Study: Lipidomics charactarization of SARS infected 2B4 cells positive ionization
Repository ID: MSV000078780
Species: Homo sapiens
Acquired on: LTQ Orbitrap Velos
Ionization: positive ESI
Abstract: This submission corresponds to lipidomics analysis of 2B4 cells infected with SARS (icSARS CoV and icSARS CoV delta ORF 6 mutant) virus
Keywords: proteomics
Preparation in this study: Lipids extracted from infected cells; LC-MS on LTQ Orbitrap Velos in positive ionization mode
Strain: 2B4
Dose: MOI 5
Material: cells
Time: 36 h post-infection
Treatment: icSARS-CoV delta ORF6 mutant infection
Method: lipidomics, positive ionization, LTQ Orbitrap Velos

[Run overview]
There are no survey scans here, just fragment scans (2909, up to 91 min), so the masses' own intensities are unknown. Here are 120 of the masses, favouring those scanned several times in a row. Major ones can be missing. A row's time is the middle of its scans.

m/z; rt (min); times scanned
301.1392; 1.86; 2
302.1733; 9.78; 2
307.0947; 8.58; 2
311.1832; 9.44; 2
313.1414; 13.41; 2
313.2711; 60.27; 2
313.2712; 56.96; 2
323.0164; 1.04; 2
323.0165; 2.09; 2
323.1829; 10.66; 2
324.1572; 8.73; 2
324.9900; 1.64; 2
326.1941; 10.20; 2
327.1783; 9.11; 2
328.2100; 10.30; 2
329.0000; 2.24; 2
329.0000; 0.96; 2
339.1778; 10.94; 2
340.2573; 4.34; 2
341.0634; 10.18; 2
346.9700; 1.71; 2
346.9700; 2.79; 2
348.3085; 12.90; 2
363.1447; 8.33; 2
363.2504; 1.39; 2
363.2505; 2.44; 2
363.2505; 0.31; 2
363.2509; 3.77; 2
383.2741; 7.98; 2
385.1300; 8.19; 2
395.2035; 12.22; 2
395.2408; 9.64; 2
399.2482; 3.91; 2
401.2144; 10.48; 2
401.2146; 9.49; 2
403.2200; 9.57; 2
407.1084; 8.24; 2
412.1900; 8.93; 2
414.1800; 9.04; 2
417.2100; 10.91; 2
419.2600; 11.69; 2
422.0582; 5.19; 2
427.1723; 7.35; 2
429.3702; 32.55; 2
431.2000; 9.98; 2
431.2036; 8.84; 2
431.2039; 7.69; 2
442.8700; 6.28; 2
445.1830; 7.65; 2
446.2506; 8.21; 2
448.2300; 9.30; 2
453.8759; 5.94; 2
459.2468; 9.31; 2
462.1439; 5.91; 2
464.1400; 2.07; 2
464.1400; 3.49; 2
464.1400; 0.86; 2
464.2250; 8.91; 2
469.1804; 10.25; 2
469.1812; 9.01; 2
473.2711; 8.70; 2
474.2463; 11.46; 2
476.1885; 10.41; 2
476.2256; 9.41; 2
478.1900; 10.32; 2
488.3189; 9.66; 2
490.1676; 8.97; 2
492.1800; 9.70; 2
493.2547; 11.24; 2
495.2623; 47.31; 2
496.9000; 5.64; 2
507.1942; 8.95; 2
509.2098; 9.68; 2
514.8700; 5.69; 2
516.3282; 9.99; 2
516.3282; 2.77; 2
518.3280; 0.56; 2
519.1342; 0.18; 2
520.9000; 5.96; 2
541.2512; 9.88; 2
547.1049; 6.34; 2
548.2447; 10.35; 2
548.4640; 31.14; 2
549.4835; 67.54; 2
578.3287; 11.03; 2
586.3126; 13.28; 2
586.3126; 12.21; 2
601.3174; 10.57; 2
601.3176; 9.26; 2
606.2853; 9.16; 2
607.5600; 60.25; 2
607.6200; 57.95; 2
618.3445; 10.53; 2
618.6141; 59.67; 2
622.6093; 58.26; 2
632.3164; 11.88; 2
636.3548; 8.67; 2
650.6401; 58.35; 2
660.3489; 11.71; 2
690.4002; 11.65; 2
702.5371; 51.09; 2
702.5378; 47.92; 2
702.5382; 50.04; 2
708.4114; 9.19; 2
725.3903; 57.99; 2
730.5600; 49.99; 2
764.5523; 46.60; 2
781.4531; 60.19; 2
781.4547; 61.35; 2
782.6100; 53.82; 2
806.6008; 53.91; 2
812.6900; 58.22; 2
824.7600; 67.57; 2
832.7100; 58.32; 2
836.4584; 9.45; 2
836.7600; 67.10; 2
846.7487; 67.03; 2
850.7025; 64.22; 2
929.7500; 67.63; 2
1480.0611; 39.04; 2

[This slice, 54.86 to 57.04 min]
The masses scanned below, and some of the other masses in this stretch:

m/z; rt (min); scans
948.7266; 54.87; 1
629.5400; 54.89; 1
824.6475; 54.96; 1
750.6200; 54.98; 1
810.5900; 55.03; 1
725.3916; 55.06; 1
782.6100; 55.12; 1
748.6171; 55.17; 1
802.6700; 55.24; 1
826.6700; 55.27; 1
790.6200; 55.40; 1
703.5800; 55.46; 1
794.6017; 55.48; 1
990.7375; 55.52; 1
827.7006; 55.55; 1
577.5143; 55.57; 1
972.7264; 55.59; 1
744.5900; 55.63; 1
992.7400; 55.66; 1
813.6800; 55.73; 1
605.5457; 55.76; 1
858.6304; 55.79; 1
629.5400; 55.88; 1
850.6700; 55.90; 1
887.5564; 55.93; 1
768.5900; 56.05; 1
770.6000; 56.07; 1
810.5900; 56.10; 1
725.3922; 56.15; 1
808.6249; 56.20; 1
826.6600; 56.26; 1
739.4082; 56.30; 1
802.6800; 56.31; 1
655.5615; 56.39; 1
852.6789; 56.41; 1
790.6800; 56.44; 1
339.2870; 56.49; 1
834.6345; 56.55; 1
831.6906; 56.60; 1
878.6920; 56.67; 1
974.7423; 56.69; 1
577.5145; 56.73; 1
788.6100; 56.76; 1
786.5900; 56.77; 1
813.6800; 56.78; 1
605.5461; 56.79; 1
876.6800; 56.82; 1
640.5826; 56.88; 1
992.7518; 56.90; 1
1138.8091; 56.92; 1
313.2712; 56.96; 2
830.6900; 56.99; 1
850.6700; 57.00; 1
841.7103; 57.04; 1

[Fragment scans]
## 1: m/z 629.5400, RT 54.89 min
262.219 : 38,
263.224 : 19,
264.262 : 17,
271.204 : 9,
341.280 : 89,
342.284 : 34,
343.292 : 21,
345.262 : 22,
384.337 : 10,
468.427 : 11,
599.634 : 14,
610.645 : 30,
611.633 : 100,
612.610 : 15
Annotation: Ion formula probably C41H73O4+. A better scan would help confirm this. Much of the strong signal is not assigned to this ion.

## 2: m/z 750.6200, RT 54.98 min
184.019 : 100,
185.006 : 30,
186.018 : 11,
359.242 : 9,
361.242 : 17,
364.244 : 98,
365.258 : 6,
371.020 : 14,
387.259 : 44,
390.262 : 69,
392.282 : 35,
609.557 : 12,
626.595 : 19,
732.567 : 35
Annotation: Ion formula probably C45H84NO7+. A better scan would help confirm this. Estimated probability 0.76.
Peak assignments: 185.006 = C7H5O6+; 359.242 = C19H35O6+; 364.244 = C21H34NO4+; 390.262 = C23H36NO4+; 609.557 = C42H73O2+

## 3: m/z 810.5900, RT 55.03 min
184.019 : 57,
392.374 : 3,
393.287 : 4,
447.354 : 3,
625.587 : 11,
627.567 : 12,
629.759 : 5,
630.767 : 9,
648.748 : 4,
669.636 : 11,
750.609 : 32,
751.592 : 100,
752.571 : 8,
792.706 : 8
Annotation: Tentatively the lipid PC 38:4 (C46H84NO8P, [M+H]+). A better scan would help confirm this. Estimated probability 0.66.
Peak assignments: 625.587 = C43H77O2+; 627.567 = C42H75O3+; 751.592 = C45H84O6P+ loss of CHNO2

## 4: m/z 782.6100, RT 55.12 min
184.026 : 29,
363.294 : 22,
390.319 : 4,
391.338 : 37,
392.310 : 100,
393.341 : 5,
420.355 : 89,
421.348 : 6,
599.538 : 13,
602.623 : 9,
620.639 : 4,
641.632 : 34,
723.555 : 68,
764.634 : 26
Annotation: Ion formula probably C45H85NO7P+. A better scan would help confirm this.

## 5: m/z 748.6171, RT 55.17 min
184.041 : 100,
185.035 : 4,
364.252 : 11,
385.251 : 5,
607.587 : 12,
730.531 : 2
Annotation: The ion is C42H87NO7P+. Estimated probability 0.97.
Peak assignments: 185.035 = C8H10O3P+

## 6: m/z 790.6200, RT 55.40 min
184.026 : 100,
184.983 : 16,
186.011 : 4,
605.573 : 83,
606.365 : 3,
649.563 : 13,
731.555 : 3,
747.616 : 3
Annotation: Ion formula probably C44H89NO8P+. A better scan would help confirm this. Estimated probability 0.51.
Peak assignments: 184.983 = C3H6O7P+

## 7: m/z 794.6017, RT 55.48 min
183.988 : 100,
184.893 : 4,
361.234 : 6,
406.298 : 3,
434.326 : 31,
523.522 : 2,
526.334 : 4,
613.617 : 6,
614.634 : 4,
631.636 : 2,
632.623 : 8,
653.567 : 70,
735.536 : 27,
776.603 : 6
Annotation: Ion formula probably C46H85NO7P+. A better scan would help confirm this.

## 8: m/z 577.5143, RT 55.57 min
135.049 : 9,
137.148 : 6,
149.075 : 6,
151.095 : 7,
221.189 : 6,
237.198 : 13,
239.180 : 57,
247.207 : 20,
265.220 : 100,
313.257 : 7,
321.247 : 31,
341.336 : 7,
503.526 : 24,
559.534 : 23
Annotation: Ion formula probably C37H69O4+.

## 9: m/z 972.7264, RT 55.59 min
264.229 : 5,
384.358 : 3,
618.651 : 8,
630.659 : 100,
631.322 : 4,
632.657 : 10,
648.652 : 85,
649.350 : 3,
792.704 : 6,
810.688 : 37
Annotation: Likely the lipid Hex2Cer 42:2;O2 (C54H101NO13, [M+H]+). A better scan would help confirm this. Estimated probability 0.88.
Peak assignments: 264.229 = C17H30NO+; 618.651 = C42H84NO+; 792.704 = C49H94NO6+; 810.688 = C52H92NO5+

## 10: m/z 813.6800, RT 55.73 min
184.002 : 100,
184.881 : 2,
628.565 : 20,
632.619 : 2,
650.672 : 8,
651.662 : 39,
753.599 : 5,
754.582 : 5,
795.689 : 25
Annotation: Ion formula probably C47H94N2O6P+. A better scan would help confirm this.

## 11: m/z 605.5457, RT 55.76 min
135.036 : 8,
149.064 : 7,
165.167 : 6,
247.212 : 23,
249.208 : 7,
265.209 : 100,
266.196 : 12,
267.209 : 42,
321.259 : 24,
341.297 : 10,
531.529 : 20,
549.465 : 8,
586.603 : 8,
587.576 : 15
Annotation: Ion formula probably C39H73O4+. A better scan would help confirm this.

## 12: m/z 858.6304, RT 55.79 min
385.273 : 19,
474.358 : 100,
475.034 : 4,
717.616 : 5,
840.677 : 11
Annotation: Tentatively the lipid PE O-46:8 (C51H88NO7P, [M+H]+). A better scan would help confirm this. Estimated probability 0.89.
Peak assignments: 474.358 = C29H48NO4+; 717.616 = C49H81O3+

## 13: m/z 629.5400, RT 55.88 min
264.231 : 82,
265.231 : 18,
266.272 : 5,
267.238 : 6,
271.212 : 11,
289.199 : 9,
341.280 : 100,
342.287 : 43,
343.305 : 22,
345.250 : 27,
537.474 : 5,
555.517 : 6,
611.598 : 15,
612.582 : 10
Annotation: Ion formula probably C41H71O4+. The selected precursor is its M+2 isotope peak.

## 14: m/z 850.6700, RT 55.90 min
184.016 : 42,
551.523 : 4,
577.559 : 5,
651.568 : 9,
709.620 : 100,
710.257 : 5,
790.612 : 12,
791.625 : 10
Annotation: Ion formula probably C50H93NO7P+.
Peak assignments: 184.016 = C7H7NO3P+; 709.620 = C44H86O4P+; 790.612 = C47H85NO6P+ loss of C3H8O; 791.625 = C48H88O6P+ loss of C2H5NO

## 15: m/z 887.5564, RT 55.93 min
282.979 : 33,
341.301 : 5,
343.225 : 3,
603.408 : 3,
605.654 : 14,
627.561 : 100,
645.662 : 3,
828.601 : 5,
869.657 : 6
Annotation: Ion C45H85NaO13P+, likely [M+Na]+ of C45H85O13P; structure open. A better scan would help confirm this. Estimated probability 0.91.
Peak assignments: 341.301 = C21H41O3+

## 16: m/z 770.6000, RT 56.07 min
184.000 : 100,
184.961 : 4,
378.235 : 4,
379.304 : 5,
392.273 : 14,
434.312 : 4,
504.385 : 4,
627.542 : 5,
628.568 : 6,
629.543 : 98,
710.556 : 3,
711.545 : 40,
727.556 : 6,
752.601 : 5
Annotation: Tentatively the lipid PE O-37:0 (C42H86NO7P, [M+Na]+). Another ion of the same compound would help confirm this. Estimated probability 0.67.
Peak assignments: 727.556 = C40H81NaO7P+ loss of C2H5N

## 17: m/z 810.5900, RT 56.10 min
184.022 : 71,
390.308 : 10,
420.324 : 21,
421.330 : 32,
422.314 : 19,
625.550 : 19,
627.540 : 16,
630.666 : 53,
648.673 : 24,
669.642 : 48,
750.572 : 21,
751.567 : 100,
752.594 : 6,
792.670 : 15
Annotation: Tentatively the lipid PC 38:4 (C46H84NO8P, [M+H]+). A better scan would help confirm this. Estimated probability 0.53.
Peak assignments: 184.022 = C7H6NO5+; 390.308 = C21H45NO3P+; 421.330 = C26H45O4+; 750.572 = C44H81NO6P+ loss of C2H4O2; 751.567 = C44H80O7P+ loss of C2H5NO

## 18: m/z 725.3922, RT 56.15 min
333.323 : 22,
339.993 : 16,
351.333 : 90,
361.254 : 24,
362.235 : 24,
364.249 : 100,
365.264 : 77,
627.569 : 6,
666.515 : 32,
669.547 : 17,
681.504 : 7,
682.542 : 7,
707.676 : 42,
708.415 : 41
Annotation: No confident match or formula.

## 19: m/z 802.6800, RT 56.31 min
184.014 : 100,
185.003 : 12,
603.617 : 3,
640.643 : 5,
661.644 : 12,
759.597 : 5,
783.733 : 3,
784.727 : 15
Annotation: Ion formula probably C50H92NO6+. A better scan would help confirm this. Estimated probability 0.62.
Peak assignments: 661.644 = C44H85O3+

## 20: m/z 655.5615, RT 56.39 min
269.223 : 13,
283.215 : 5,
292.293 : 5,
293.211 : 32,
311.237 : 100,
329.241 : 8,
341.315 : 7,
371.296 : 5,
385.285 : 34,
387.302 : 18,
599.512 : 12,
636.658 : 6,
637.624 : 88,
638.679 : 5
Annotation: Ion formula probably C43H75O4+.

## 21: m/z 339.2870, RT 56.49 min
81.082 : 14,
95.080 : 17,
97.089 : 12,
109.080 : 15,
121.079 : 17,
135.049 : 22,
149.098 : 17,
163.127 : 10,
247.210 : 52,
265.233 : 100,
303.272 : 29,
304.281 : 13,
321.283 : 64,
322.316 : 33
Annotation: The ion is C21H39O3+. A better scan would help confirm this. Much of the strong signal is not assigned to this ion.

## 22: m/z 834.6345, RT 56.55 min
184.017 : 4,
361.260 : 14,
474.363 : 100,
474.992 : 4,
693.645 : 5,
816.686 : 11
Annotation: Ion formula probably C49H89NO7P+. Estimated probability 0.90. Class: Glycerophospholipids. A better scan would help confirm this.
Peak assignments: 184.017 = C7H7NO3P+; 474.363 = C26H53NO4P+

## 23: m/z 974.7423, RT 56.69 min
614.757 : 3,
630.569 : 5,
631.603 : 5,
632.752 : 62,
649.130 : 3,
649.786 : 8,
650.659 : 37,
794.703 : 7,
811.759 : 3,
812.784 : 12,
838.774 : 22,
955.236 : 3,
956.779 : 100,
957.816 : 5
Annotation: Ion formula probably C54H104NO13+. A better scan would help confirm this.

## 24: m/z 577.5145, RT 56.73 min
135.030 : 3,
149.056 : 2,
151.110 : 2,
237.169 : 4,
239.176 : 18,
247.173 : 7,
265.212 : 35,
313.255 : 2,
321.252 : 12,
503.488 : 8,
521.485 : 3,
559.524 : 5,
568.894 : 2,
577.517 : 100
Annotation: Ion C37H69O4+, likely [M+H-H2O]+ of C37H70O5; structure open. A better scan would help confirm this. Estimated probability 0.82.
Peak assignments: 151.110 = C10H15O+; 239.176 = C18H23+; 265.212 = C17H29O2+; 521.485 = C34H65O3+ loss of C3H4O; 577.517 = C37H69O4+ (precursor)

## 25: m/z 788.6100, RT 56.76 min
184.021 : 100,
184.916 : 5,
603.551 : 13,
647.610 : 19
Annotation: Tentatively the lipid PC 36:1 (C44H86NO8P, [M+H]+). A better scan would help confirm this. Estimated probability 0.69.
Peak assignments: 184.021 = C7H6NO5+; 647.610 = C39H84O4P+

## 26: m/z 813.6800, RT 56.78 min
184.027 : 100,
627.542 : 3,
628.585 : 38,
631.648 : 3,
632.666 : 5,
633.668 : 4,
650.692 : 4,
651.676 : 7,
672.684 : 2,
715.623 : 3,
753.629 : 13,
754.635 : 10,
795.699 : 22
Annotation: Ion C47H94N2O6P+, likely [M+H]+ of C47H93N2O6P; structure open. A better scan would help confirm this. Estimated probability 0.74.
Peak assignments: 632.666 = C43H86NO+; 633.668 = C42H85N2O+; 651.676 = C42H87N2O2+; 753.629 = C44H86N2O5P+ loss of C3H8O; 754.635 = C45H89NO5P+ loss of C2H5NO

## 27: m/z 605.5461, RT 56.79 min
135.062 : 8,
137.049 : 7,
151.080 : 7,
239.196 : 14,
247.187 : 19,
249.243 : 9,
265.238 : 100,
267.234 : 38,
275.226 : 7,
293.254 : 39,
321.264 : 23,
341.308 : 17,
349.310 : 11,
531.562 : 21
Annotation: Ion formula probably C39H73O4+. A better scan would help confirm this.

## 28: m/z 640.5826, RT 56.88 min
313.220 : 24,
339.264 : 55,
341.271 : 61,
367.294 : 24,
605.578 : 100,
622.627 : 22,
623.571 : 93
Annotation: Ion formula probably C39H78NO5+.

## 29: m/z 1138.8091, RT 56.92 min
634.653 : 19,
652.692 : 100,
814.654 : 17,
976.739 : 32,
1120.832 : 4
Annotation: Ion formula probably C60H116NO18+. A better scan would help confirm this. Estimated probability 0.70.
Peak assignments: 634.653 = C42H84NO2+; 652.692 = C43H90NO2+; 976.739 = C57H102NO11+

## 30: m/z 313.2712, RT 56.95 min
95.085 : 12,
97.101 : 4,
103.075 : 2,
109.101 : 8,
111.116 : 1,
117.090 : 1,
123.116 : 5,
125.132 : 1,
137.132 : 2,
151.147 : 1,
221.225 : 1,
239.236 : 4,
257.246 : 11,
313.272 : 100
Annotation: Tentatively the lipid MG 16:0 (C19H38O4, [M+H-H2O]+). A better scan would help confirm this. Estimated probability 0.65.
Peak assignments: 95.085 = C7H11+; 97.101 = C7H13+; 103.075 = C5H11O2+; 109.101 = C8H13+; 111.116 = C8H15+; 117.090 = C6H13O2+; 123.116 = C9H15+; 125.132 = C9H17+; 137.132 = C10H17+; 151.147 = C11H19+; 221.225 = C16H29+ loss of C3H8O3; 239.236 = C16H31O+ loss of C3H6O2; 257.246 = C16H33O2+ loss of C3H4O; 313.272 = C19H37O3+ (precursor)

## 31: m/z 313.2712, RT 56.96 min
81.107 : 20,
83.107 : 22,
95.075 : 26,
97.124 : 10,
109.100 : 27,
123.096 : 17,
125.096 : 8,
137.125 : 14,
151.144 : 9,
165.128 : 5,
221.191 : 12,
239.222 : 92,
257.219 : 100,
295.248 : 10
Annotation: Ion formula probably C19H37O3+. A better scan would help confirm this. Much of the strong signal is not assigned to this ion.

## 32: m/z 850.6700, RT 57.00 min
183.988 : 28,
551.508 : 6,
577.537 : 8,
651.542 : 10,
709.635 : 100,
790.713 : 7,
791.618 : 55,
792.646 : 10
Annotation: Ion formula probably C50H93NO7P+. A better scan would help confirm this. Estimated probability 0.69.
Peak assignments: 577.537 = C41H69O+; 651.542 = C40H76O4P+; 791.618 = C48H88O6P+ loss of C2H5NO

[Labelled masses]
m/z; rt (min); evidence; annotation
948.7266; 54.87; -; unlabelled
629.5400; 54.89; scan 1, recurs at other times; tentatively C41H73O4+ (the spectrum may be mixed) (perhaps background, or a peak's tail)
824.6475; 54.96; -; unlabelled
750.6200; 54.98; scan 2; tentatively C45H84NO7+
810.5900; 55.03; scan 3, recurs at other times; tentatively PC 38:4, C46H84NO8P [M+H]+ (perhaps background, or a peak's tail)
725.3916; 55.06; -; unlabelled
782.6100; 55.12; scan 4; tentatively C45H85NO7P+
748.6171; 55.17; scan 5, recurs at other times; C42H87NO7P+ (perhaps background, or a peak's tail)
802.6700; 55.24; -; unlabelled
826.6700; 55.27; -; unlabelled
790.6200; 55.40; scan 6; tentatively C44H89NO8P+
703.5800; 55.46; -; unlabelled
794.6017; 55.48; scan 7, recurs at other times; tentatively C46H85NO7P+ (perhaps background, or a peak's tail)
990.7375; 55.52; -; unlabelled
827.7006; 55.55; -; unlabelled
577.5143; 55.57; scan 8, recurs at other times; tentatively C37H69O4+ (perhaps background, or a peak's tail)
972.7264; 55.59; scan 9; likely Hex2Cer 42:2;O2, C54H101NO13 [M+H]+
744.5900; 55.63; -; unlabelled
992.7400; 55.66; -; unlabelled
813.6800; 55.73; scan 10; tentatively C47H94N2O6P+
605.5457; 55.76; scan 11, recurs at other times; tentatively C39H73O4+ (perhaps background, or a peak's tail)
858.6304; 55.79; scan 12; tentatively PE O-46:8, C51H88NO7P [M+H]+
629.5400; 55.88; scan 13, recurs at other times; perhaps an isotope peak of C41H71O4+ (perhaps background, or a peak's tail)
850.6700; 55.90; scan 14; tentatively C50H93NO7P+
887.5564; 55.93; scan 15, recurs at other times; probably C45H85O13P [M+Na]+ (perhaps background, or a peak's tail)
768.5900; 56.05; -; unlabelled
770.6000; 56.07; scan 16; tentatively PE O-37:0, C42H86NO7P [M+Na]+
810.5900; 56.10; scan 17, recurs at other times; tentatively PC 38:4, C46H84NO8P [M+H]+ (perhaps background, or a peak's tail)
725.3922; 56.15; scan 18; unlabelled
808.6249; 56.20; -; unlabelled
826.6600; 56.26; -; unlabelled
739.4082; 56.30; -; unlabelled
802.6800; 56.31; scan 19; tentatively C50H92NO6+
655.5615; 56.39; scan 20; tentatively C43H75O4+
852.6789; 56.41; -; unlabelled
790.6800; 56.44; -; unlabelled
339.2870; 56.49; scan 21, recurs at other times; probably C21H39O3+ (the spectrum may be mixed) (perhaps background, or a peak's tail)
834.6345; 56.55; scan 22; tentatively C49H89NO7P+
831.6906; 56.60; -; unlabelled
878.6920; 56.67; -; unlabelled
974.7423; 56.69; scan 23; tentatively C54H104NO13+
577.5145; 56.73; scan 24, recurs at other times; probably C37H70O5 [M+H-H2O]+ (perhaps background, or a peak's tail)
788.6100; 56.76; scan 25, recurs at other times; tentatively PC 36:1, C44H86NO8P [M+H]+ (perhaps background, or a peak's tail)
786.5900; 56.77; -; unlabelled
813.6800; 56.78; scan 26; probably C47H93N2O6P [M+H]+
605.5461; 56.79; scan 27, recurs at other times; tentatively C39H73O4+ (perhaps background, or a peak's tail)
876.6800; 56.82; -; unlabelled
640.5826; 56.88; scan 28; tentatively C39H78NO5+
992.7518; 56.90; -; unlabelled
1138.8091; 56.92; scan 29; tentatively C60H116NO18+
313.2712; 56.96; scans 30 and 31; tentatively MG 16:0, C19H38O4 [M+H-H2O]+
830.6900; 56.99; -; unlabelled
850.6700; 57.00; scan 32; tentatively C50H93NO7P+
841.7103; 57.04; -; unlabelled